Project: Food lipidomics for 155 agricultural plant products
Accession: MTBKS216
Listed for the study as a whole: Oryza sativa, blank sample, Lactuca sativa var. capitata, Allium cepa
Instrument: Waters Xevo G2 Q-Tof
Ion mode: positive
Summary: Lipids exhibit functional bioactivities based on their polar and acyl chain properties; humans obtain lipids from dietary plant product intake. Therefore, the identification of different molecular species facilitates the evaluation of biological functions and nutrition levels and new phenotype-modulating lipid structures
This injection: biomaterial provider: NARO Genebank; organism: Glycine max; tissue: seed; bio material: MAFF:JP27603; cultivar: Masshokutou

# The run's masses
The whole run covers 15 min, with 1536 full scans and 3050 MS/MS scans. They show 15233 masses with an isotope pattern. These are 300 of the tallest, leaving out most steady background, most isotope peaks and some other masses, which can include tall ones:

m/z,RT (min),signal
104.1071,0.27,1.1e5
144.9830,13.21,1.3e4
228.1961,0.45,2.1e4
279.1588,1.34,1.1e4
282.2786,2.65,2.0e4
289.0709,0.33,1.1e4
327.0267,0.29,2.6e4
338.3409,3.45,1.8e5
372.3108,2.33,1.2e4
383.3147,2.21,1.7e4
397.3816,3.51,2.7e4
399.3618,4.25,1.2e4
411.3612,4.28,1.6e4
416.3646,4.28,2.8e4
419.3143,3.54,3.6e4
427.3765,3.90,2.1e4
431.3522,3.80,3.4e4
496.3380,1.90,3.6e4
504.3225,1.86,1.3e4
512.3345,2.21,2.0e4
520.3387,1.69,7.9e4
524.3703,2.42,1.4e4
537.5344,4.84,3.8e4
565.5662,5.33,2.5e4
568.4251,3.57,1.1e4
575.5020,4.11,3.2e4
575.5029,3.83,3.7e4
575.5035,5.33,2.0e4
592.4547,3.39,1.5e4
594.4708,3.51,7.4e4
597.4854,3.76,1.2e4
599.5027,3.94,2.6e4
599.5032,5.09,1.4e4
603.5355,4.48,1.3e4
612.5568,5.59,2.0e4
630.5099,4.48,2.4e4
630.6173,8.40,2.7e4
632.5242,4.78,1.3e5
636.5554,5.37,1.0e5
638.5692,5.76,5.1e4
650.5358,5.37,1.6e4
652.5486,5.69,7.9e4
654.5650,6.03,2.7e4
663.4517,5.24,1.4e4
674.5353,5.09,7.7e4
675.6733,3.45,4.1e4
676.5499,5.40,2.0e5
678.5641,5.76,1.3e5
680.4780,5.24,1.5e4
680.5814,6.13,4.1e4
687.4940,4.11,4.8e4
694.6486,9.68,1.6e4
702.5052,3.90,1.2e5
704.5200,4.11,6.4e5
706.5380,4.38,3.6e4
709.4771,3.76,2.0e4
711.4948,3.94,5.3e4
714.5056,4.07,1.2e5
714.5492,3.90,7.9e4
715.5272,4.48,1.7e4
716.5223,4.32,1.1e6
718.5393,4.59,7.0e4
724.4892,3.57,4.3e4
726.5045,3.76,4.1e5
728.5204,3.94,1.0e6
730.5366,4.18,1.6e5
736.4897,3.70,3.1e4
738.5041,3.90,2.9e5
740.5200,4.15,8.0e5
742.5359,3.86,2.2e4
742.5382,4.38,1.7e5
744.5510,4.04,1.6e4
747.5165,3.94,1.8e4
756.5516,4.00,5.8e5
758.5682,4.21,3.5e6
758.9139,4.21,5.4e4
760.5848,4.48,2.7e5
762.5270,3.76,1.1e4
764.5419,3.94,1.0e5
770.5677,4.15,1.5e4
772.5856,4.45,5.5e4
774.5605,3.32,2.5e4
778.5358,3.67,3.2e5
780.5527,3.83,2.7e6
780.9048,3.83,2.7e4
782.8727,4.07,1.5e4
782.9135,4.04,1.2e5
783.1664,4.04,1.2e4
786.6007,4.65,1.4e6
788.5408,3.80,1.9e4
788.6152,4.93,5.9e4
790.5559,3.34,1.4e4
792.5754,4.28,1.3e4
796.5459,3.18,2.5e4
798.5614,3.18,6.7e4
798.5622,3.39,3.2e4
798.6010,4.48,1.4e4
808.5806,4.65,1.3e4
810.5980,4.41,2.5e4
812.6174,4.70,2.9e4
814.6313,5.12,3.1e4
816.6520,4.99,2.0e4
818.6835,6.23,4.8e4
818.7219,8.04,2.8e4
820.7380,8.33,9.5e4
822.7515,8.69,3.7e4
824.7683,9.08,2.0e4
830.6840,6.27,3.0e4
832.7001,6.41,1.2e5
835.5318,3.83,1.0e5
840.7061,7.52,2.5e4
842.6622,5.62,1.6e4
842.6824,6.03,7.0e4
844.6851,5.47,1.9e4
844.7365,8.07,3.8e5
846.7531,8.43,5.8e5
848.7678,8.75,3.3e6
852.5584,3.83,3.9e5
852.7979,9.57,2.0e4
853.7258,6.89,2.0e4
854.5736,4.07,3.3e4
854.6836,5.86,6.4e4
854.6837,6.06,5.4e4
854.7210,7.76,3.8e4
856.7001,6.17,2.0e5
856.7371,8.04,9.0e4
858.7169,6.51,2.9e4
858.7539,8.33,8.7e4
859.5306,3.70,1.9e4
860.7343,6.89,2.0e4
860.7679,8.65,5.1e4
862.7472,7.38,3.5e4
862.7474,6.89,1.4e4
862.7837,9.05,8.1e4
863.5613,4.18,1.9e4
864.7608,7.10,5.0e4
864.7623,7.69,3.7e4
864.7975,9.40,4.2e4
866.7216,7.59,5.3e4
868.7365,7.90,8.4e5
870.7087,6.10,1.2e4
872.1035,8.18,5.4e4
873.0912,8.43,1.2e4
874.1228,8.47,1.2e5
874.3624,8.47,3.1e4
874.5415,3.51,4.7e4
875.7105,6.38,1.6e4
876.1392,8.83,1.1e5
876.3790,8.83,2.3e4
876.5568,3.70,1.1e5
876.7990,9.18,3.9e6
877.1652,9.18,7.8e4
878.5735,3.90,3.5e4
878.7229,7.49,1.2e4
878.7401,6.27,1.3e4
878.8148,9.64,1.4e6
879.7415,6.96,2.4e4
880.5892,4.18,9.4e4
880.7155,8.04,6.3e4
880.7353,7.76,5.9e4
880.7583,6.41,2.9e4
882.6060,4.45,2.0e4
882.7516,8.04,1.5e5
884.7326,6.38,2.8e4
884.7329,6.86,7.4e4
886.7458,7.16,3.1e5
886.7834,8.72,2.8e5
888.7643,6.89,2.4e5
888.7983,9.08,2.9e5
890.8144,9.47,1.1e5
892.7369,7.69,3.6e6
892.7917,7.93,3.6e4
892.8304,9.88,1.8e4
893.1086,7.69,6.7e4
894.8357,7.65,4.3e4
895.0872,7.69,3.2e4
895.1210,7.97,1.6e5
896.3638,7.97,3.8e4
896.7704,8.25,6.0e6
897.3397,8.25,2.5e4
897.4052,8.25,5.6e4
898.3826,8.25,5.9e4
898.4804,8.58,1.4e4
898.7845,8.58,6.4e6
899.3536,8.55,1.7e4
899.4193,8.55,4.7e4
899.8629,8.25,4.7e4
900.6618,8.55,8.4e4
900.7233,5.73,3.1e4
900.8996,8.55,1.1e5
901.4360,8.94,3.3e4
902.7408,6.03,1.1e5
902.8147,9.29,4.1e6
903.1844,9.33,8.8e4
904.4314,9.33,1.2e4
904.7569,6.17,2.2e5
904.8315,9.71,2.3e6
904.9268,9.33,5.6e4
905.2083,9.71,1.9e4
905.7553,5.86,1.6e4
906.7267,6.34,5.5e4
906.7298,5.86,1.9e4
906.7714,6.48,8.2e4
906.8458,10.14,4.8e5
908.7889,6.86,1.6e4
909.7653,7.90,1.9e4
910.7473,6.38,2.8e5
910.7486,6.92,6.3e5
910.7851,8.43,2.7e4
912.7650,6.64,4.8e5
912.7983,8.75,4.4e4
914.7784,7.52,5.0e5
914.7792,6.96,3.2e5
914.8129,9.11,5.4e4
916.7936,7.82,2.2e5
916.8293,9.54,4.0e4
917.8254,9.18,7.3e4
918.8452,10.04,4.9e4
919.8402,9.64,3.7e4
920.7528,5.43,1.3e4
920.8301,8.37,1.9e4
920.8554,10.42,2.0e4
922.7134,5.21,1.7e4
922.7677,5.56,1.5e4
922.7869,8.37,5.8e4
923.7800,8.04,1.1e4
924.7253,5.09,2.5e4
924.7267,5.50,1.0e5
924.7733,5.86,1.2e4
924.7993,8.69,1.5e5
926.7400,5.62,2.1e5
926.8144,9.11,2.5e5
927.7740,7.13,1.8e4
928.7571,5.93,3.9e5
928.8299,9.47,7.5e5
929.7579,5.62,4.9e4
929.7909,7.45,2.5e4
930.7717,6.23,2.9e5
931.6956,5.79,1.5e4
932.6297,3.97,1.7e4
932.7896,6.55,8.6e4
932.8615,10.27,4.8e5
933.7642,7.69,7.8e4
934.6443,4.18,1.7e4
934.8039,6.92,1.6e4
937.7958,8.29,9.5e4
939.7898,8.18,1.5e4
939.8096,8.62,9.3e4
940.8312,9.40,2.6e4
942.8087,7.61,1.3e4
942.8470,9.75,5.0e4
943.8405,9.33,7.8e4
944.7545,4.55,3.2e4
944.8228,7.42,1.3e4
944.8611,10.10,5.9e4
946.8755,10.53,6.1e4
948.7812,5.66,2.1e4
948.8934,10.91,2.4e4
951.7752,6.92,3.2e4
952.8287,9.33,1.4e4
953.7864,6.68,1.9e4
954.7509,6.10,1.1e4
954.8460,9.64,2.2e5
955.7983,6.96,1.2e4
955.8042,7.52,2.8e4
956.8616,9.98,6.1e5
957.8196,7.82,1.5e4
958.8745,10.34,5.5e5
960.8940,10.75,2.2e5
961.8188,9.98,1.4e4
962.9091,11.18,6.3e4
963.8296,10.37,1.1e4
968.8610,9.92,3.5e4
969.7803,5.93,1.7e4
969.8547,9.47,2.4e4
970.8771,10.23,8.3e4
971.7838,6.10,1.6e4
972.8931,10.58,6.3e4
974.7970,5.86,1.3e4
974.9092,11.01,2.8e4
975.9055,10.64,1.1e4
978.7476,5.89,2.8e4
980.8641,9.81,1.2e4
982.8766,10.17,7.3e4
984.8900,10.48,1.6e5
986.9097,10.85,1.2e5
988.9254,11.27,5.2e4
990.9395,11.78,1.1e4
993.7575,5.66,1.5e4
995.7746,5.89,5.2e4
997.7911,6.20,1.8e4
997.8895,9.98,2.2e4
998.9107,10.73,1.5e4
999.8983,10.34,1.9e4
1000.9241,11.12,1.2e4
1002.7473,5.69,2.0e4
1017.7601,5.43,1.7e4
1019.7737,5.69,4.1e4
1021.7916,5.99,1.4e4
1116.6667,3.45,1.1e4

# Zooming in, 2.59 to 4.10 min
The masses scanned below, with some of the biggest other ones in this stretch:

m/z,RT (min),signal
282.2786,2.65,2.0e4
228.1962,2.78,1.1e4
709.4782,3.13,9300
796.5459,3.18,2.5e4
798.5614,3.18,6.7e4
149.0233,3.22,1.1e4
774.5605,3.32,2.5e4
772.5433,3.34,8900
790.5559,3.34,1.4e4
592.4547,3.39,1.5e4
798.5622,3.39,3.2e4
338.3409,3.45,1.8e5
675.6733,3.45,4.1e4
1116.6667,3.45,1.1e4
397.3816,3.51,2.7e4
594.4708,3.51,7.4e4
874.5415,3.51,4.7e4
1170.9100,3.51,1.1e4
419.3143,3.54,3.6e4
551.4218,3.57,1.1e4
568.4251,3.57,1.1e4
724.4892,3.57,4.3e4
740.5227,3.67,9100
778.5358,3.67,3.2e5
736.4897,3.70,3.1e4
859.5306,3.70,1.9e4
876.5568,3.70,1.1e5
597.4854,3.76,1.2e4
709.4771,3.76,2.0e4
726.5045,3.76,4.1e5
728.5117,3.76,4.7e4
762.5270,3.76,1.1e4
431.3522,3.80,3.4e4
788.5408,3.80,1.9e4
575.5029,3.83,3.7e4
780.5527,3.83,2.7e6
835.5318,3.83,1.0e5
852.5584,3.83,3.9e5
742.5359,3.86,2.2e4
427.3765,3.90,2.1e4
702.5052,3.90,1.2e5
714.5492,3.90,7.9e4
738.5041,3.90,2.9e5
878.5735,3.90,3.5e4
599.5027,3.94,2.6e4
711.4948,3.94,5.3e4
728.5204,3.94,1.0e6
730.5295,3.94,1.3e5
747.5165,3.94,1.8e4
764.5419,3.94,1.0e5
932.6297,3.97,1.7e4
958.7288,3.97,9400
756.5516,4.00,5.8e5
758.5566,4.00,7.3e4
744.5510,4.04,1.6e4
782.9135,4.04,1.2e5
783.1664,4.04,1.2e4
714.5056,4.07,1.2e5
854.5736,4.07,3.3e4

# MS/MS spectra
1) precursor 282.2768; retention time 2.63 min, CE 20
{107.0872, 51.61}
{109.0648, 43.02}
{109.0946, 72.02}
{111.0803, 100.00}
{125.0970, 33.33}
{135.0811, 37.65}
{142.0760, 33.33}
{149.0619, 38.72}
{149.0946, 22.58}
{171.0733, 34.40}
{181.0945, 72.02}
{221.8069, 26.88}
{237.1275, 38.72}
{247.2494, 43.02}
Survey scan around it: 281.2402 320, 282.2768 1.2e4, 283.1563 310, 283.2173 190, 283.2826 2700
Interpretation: Best ion formula, uncertain: C18H36NO+. This scan alone may not settle the call. Some main peaks are unassigned, so the spectrum may be mixed.

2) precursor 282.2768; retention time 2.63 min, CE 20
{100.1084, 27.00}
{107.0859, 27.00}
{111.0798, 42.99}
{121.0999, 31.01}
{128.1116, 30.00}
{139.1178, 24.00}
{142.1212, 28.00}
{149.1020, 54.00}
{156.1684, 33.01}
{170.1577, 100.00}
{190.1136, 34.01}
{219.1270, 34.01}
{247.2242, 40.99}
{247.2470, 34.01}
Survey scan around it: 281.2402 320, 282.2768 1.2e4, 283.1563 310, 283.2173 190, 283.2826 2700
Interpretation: Best ion formula, uncertain: C18H36NO+. This scan alone may not settle the call. Some main peaks are unassigned, so the spectrum may be mixed.

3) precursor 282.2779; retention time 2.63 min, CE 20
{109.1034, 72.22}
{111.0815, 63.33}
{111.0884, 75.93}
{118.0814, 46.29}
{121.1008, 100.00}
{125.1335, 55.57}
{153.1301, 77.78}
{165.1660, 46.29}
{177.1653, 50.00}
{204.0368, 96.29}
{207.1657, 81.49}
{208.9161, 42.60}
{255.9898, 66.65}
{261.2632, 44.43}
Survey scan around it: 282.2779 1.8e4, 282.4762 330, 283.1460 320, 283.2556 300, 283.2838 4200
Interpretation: Best ion formula, uncertain: C18H36NO+. This scan alone may not settle the call. Some main peaks are unassigned, so the spectrum may be mixed.

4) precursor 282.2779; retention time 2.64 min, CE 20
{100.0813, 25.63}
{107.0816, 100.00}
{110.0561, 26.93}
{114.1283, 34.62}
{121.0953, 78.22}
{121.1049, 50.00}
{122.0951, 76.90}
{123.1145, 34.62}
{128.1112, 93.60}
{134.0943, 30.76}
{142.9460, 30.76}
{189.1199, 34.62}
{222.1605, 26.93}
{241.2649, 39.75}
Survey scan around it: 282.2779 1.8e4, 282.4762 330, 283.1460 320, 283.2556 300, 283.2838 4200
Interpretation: Best ion formula, uncertain: C18H36NO+. This scan alone may not settle the call. Some main peaks are unassigned, so the spectrum may be mixed.

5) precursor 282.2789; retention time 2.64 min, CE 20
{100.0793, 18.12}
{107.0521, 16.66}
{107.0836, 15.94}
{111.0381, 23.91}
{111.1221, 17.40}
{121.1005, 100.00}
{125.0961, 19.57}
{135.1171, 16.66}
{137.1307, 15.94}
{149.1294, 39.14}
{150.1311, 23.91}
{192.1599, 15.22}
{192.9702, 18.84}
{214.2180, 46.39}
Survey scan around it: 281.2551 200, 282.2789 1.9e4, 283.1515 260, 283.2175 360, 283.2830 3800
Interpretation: Best ion formula, uncertain: C18H36NO+. Some main peaks are unassigned, so the spectrum may be mixed.

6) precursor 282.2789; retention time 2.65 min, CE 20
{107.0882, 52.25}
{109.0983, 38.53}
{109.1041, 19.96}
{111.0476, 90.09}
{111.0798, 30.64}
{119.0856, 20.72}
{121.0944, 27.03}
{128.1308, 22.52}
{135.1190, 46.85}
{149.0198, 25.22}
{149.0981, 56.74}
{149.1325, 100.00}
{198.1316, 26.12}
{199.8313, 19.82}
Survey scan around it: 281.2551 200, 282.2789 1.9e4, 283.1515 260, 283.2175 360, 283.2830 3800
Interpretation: Best ion formula, uncertain: C18H36NO+. Some main peaks are unassigned, so the spectrum may be mixed.

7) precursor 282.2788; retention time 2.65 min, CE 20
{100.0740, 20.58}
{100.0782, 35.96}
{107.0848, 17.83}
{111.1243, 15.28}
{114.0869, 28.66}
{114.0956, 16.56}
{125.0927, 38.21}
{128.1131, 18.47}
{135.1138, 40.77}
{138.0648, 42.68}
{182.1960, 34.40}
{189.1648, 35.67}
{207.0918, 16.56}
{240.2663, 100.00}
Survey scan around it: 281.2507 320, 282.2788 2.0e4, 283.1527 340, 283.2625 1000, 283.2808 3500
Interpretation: Best ion formula, uncertain: C18H36NO+. Some main peaks are unassigned, so the spectrum may be mixed.

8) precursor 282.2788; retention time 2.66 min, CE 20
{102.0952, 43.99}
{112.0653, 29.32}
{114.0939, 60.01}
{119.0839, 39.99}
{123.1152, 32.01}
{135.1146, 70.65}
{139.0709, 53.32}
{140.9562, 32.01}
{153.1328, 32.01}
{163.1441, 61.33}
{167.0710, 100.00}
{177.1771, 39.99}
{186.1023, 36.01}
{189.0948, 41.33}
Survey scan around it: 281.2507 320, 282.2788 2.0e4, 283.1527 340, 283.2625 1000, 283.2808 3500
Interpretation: Best ion formula, uncertain: C18H36NO+. This scan alone may not settle the call. Some main peaks are unassigned, so the spectrum may be mixed.

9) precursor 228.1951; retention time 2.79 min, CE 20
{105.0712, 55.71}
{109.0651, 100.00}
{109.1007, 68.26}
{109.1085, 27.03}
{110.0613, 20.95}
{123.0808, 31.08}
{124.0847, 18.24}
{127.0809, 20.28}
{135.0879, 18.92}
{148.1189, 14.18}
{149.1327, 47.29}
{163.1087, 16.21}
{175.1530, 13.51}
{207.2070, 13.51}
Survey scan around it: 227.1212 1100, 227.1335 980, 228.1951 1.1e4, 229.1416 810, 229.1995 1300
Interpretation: Ion formula C13H26NO2+; adduct and structure open. Confidence 0.92.
Assigned peaks: m/z 109.0651 C7H9O+; m/z 109.1007 C8H13+; m/z 123.0808 C8H11O+; m/z 149.1327 C11H17+

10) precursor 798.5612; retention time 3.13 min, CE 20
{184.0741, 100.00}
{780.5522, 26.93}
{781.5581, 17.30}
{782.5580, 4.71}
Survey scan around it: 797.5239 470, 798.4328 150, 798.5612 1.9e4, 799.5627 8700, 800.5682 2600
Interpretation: [M+H]+ of PC 36:4;O, C44H80NO9P. Confidence 0.94.
Assigned peaks: m/z 184.0741 C5H15NO4P+; m/z 780.5522 C44H79NO8P+; m/z 781.5581 C44H80NO8P+•

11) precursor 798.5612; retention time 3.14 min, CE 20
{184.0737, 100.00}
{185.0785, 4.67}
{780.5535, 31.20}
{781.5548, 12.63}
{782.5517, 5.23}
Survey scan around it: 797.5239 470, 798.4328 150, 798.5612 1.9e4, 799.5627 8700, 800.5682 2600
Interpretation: [M+H]+ of PC 36:4;O, C44H80NO9P. Confidence 0.94.
Assigned peaks: m/z 184.0737 C5H15NO4P+; m/z 780.5535 C44H79NO8P+

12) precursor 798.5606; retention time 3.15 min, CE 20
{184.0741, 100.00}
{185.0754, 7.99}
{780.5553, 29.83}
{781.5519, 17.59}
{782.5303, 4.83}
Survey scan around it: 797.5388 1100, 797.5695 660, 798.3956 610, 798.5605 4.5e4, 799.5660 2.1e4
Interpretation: [M+H]+ of PC 36:4;O, C44H80NO9P. Confidence 0.94.
Assigned peaks: m/z 184.0741 C5H15NO4P+; m/z 780.5553 C44H79NO8P+; m/z 782.5303 C43H77NO9P+

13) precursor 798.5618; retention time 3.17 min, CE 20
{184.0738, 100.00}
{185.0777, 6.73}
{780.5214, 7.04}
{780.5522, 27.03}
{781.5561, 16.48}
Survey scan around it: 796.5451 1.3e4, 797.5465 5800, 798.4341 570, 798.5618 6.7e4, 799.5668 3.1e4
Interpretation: [M+H]+ of PC 36:4;O, C44H80NO9P. Confidence 0.93.
Assigned peaks: m/z 184.0738 C5H15NO4P+; m/z 780.5522 C44H79NO8P+

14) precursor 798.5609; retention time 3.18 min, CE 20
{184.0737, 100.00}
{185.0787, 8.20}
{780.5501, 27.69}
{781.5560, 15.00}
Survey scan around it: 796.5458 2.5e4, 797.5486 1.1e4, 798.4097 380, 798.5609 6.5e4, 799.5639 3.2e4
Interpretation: [M+H]+ of PC 36:4;O, C44H80NO9P. Confidence 0.94.
Assigned peaks: m/z 184.0737 C5H15NO4P+; m/z 780.5501 C44H79NO8P+

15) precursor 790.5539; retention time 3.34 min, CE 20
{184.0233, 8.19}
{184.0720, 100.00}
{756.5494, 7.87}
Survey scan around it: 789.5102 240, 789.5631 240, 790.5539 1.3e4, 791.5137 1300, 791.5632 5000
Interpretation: Ion formula C42H81NO10P+; adduct and structure open. Confidence 0.94. Likely class: Glycerophospholipids.
Assigned peaks: m/z 184.0233 C7H6NO5+

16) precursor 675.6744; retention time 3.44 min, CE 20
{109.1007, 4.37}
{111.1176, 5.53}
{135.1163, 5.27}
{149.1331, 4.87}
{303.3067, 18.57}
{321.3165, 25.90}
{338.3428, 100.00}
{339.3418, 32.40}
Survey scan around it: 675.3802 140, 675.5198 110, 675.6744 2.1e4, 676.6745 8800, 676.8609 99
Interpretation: Ion formula C44H87N2O2+; adduct and structure open. Confidence 0.99.
Assigned peaks: m/z 109.1007 C8H13+; m/z 111.1176 C8H15+; m/z 135.1163 C10H15+; m/z 149.1331 C11H17+; m/z 321.3165 C22H41O+; m/z 338.3428 C22H44NO+

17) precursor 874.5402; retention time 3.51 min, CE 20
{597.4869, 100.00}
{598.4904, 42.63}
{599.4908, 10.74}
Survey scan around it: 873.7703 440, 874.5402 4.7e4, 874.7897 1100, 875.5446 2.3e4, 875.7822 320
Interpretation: Lipid: PI 36:5 (C45H77O13P, [M+NH4]+).

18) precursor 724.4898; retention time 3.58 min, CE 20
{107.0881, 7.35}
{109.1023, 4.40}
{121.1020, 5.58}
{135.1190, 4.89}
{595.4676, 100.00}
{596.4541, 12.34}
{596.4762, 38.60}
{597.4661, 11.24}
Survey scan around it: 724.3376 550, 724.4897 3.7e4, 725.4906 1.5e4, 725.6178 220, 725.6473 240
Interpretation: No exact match. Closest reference: PE 36:6 ([M+H]+ 736.4912), shifted by -12.0000 (-C). Formula C40H70NO8P, [M+H]+. The formula is firmer than the structure.
Assigned peaks: m/z 121.1020 C9H13+

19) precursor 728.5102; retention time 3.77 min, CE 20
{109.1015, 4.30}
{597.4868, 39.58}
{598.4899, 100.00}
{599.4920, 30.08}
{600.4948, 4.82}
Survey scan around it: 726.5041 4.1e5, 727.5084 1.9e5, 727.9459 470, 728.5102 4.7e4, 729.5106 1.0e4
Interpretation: [M+NH4]+ of C40H69O8P; a weak lead is CCC=CCC=CCC=CCCCCCCCC(=O)OC(COC(=O)CCCCCCCC=CCC=CCCCCC)COP(=O)(O)OC or something close to it. The selected precursor is its M+2 isotope peak. Confidence 0.63.

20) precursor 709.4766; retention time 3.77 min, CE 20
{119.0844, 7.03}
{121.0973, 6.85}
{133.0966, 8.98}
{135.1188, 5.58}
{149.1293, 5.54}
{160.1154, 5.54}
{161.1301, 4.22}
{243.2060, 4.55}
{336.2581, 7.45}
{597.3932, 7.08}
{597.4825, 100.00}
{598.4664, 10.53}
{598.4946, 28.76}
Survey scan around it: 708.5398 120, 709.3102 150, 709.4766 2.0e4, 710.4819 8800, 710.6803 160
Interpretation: Likely CCC=CCC=CCC=CCCCCCCCC(=O)OC(COC(=O)CCCCCCCC=CCC=CCCCCC)COP(=O)(O)OC or a close isomer (C40H69O8P, [M+H]+). Confidence 0.76. Likely class: Glycerophospholipids.
Assigned peaks: m/z 597.3932 C33H58O7P+; m/z 598.4946 C39H66O4+•
Chance of each structure for C40H69O8P [M+H]+: CCC=CCC=CCC=CCCCCCCCC(=O)OC(COC(=O)CCCCCCCC=CCC=CCCCCC)COP(=O)(O)OC 0.22; CCC=CCC=CCC=CCCCCCCCCCC(=O)OC(COC(=O)CCCCCCCC=CCC=CCCC)COP(=O)(O)OC 0.18; CCC=CCC=CCC=CCC=CCCCCCCCCC(=O)OC(COC(=O)CCCCCCCC=CCCCC)COP(=O)(O)OC 0.09; CCC=CCC=CCC=CCC=CCCCCCCC(=O)OC(COC(=O)CCCCCCCC=CCCCCCC)COP(=O)(O)OC 0.08; CCC=CCC=CCC=CCCCCCC(=O)OC(COC(=O)CCCCCCCCCC=CCC=CCCCCC)COP(=O)(O)OC 0.06; not listed 0.37

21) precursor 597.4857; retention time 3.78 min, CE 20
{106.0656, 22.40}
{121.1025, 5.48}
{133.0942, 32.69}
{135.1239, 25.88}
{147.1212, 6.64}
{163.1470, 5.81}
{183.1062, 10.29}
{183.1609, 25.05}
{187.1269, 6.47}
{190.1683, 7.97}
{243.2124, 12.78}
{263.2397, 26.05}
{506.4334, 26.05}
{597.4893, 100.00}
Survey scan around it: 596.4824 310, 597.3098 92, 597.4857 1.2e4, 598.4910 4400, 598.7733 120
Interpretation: Appears at about the same time as scan 20, whose fragments include this mass, so it may be a piece broken off in the ion source. From this scan alone: Low-mass fragments fit 106.0656 C7H8N+.

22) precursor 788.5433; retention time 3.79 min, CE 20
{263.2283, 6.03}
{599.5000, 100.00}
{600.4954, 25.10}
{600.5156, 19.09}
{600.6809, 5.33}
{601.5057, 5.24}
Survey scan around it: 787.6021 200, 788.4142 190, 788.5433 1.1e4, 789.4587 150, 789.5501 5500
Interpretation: Fragments are those of a phosphatidylglycerol (or its isomer BMP). Mass fits PG 36:4, C42H75O10P, as [M+NH4]+.
Assigned peaks: m/z 599.5000 C39H67O4+; m/z 601.5057 C35H69O7+

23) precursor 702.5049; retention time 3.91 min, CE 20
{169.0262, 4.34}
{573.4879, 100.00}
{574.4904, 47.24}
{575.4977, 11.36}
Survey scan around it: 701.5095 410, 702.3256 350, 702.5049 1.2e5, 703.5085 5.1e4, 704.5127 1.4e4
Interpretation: Likely CCC=CCC=CCC=CCCCCCCCC(=O)OC(COC(=O)CCCCCCCCCCCCCCC)COP(=O)(O)OC or a close isomer (C38H69O8P, [M+NH4]+). Confidence 0.79.
Assigned peaks: m/z 169.0262 C4H10O5P+; m/z 573.4879 C37H65O4+

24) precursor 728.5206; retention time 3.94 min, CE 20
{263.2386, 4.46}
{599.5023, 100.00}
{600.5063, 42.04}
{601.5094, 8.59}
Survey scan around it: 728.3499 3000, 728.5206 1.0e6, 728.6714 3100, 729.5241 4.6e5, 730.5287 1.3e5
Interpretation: [M+NH4]+ of C40H71O8P; a weak lead is CCCCCC=CCC=CCCCCCCCC(=O)OCC(COP(=O)(O)OC)OC(=O)CCCCCCCC=CCC=CCCCCC or something close to it. Confidence 0.66.
Assigned peaks: m/z 599.5023 C39H67O4+

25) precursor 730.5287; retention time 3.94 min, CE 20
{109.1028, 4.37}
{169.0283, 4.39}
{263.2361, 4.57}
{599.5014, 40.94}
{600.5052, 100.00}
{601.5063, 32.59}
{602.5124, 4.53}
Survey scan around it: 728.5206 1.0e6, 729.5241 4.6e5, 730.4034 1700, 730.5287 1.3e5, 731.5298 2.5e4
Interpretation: Candidate ion formulas, none certain: C40H76NO8S+, score 0.34.

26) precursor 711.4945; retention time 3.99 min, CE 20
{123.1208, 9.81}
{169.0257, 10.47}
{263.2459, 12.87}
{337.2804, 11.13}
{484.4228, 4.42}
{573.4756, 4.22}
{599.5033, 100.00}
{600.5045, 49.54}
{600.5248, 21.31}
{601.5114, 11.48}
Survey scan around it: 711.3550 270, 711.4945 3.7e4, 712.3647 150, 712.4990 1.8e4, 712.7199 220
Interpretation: Appears at about the same time as scan 24, and together they fit one molecule, C40H71O8P, as [M+NH4]+ there and [M+H]+ here. Likely CCCCCC=CCC=CCCCCCCCC(=O)OCC(COP(=O)(O)OC)OC(=O)CCCCCCCC=CCC=CCCCCC or a close isomer (C40H71O8P, [M+H]+). Confidence 0.87.
Assigned peaks: m/z 169.0257 C4H10O5P+; m/z 599.5033 C39H67O4+
Chance of each structure for C40H71O8P [M+H]+: CCCCCC=CCC=CCCCCCCCC(=O)OCC(COP(=O)(O)OC)OC(=O)CCCCCCCC=CCC=CCCCCC 0.33; CCC=CCC=CCC=CCCCCCCCCCC(=O)OC(COC(=O)CCCCCCCC=CCCCCCC)COP(=O)(O)OC 0.23; CCC=CCC=CCC=CCCCCCC(=O)OC(COC(=O)CCCCCCCCCC=CCCCCCCCC)COP(=O)(O)OC 0.05; CCC=CCC=CCC=CCCCCCCCC(=O)OC(COC(=O)CCCCCCCC=CCCCCCCCC)COP(=O)(O)OC 0.05; CCCCC=CCCCCCCCC(=O)OCC(COP(=O)(O)OC)OC(=O)CCCCCCCCC=CCC=CCC=CCCCCC 0.04; not listed 0.30

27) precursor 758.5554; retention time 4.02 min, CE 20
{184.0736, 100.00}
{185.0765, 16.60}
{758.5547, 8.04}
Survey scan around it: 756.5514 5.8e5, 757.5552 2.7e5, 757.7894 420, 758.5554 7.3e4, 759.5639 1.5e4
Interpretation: Tentatively the lipid PC 34:3 (C42H78NO8P, [M+H]+). The selected precursor is its M+2 isotope peak. Confidence 0.62.

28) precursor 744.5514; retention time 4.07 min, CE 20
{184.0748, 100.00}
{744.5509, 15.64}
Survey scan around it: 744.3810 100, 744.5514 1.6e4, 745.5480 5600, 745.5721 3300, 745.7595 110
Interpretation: Ion formula C41H79NO8P+; adduct and structure open. Confidence 1.00. Likely class: Glycerophospholipids.
Assigned peaks: m/z 184.0748 C12H10NO+; m/z 744.5509 C41H79NO8P+ (precursor)

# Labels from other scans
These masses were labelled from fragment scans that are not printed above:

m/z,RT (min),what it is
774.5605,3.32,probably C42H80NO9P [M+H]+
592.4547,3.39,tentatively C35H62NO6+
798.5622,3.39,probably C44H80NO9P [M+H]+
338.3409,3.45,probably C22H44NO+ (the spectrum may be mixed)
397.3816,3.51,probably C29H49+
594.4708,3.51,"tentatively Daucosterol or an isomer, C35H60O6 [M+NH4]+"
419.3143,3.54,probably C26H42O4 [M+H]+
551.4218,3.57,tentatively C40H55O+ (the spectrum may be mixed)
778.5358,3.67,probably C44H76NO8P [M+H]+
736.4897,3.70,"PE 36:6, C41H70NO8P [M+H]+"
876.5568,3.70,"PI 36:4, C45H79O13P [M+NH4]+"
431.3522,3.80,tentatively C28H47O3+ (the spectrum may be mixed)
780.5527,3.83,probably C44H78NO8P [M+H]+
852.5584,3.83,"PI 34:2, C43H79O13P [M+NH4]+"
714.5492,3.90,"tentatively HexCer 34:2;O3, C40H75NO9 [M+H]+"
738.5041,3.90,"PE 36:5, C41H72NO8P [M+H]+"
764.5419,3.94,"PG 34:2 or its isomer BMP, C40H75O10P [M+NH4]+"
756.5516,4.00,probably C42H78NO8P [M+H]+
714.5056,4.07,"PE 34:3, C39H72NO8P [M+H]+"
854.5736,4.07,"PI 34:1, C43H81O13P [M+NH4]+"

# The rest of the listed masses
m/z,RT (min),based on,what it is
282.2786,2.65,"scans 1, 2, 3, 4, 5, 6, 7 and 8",tentatively C18H36NO+ (the spectrum may be mixed)
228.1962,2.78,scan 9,C13H26NO2+
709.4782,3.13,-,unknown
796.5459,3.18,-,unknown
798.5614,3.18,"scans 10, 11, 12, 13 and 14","PC 36:4;O, C44H80NO9P [M+H]+"
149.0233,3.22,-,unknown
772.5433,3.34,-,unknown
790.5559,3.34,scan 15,C42H81NO10P+
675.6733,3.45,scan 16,C44H87N2O2+
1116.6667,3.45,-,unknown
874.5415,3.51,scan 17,"PI 36:5, C45H77O13P [M+NH4]+"
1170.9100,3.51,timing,probably [2M+NH4]+ of the molecule that gives 594.4708 (tentatively Daucosterol or an isomer)
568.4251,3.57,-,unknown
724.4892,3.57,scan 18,probably C40H70NO8P [M+H]+
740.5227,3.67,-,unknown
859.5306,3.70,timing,probably [M+H]+ of the molecule that gives 876.5568 (PI 36:4)
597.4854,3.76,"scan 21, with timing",probably an in-source fragment of the molecule that gives 709.4771 (C40H69O8P)
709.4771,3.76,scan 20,"likely CCC=CCC=CCC=CCCCCCCCC(=O)OC(COC(=O)CCCCCCCC=CCC=CCCCCC)COP(=O)(O)OC or an isomer, C40H69O8P [M+H]+"
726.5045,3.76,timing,probably [M+NH4]+ of the molecule that gives 709.4771 (C40H69O8P)
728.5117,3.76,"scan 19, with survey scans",probably an isotope peak of 726.5045
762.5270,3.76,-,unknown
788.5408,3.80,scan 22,"PG 36:4 or its isomer BMP, C42H75O10P [M+NH4]+"
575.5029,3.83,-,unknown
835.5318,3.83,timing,probably [M+H]+ of the molecule that gives 852.5584 (PI 34:2)
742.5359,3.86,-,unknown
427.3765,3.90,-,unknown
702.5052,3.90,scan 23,"likely CCC=CCC=CCC=CCCCCCCCC(=O)OC(COC(=O)CCCCCCCCCCCCCCC)COP(=O)(O)OC or an isomer, C38H69O8P [M+NH4]+"
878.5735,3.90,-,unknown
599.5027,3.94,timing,probably an in-source fragment of the molecule that gives 711.4948 (C40H71O8P)
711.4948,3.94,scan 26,"likely CCCCCC=CCC=CCCCCCCCC(=O)OCC(COP(=O)(O)OC)OC(=O)CCCCCCCC=CCC=CCCCCC or an isomer, C40H71O8P [M+H]+"
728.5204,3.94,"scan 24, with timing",probably [M+NH4]+ of the molecule that gives 711.4948 (C40H71O8P)
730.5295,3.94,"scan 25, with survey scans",probably an isotope peak of 728.5204
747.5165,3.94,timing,probably [M+H]+ of the molecule that gives 764.5419 (PG 34:2 or its isomer BMP)
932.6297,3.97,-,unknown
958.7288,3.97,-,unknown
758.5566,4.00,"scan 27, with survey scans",probably an isotope peak of 756.5516
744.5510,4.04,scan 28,C41H79NO8P+
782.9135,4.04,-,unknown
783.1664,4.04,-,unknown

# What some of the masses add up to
- At 3.51 min, 2 masses probably come from one molecule, tentatively Daucosterol or an isomer (C35H60O6): 594.4708 [M+NH4]+ and 1170.9100 [2M+NH4]+.
- At 3.70 min, 2 masses probably come from one molecule, PI 36:4 (C45H79O13P): 876.5568 [M+NH4]+ and 859.5306 [M+H]+.
- At 3.76 min, 3 masses probably come from one molecule, likely CCC=CCC=CCC=CCCCCCCCC(=O)OC(COC(=O)CCCCCCCC=CCC=CCCCCC)COP(=O)(O)OC or an isomer (C40H69O8P): 709.4771 [M+H]+, 726.5045 [M+NH4]+ and 597.4854 fragment.
- At 3.83 min, 2 masses probably come from one molecule, PI 34:2 (C43H79O13P): 852.5584 [M+NH4]+ and 835.5318 [M+H]+.
- At 3.94 min, 3 masses probably come from one molecule, likely CCCCCC=CCC=CCCCCCCCC(=O)OCC(COP(=O)(O)OC)OC(=O)CCCCCCCC=CCC=CCCCCC or an isomer (C40H71O8P): 711.4948 [M+H]+, 728.5204 [M+NH4]+ and 599.5027 fragment.
- At 3.94 min, 2 masses probably come from one molecule, PG 34:2 or its isomer BMP (C40H75O10P): 764.5419 [M+NH4]+ and 747.5165 [M+H]+.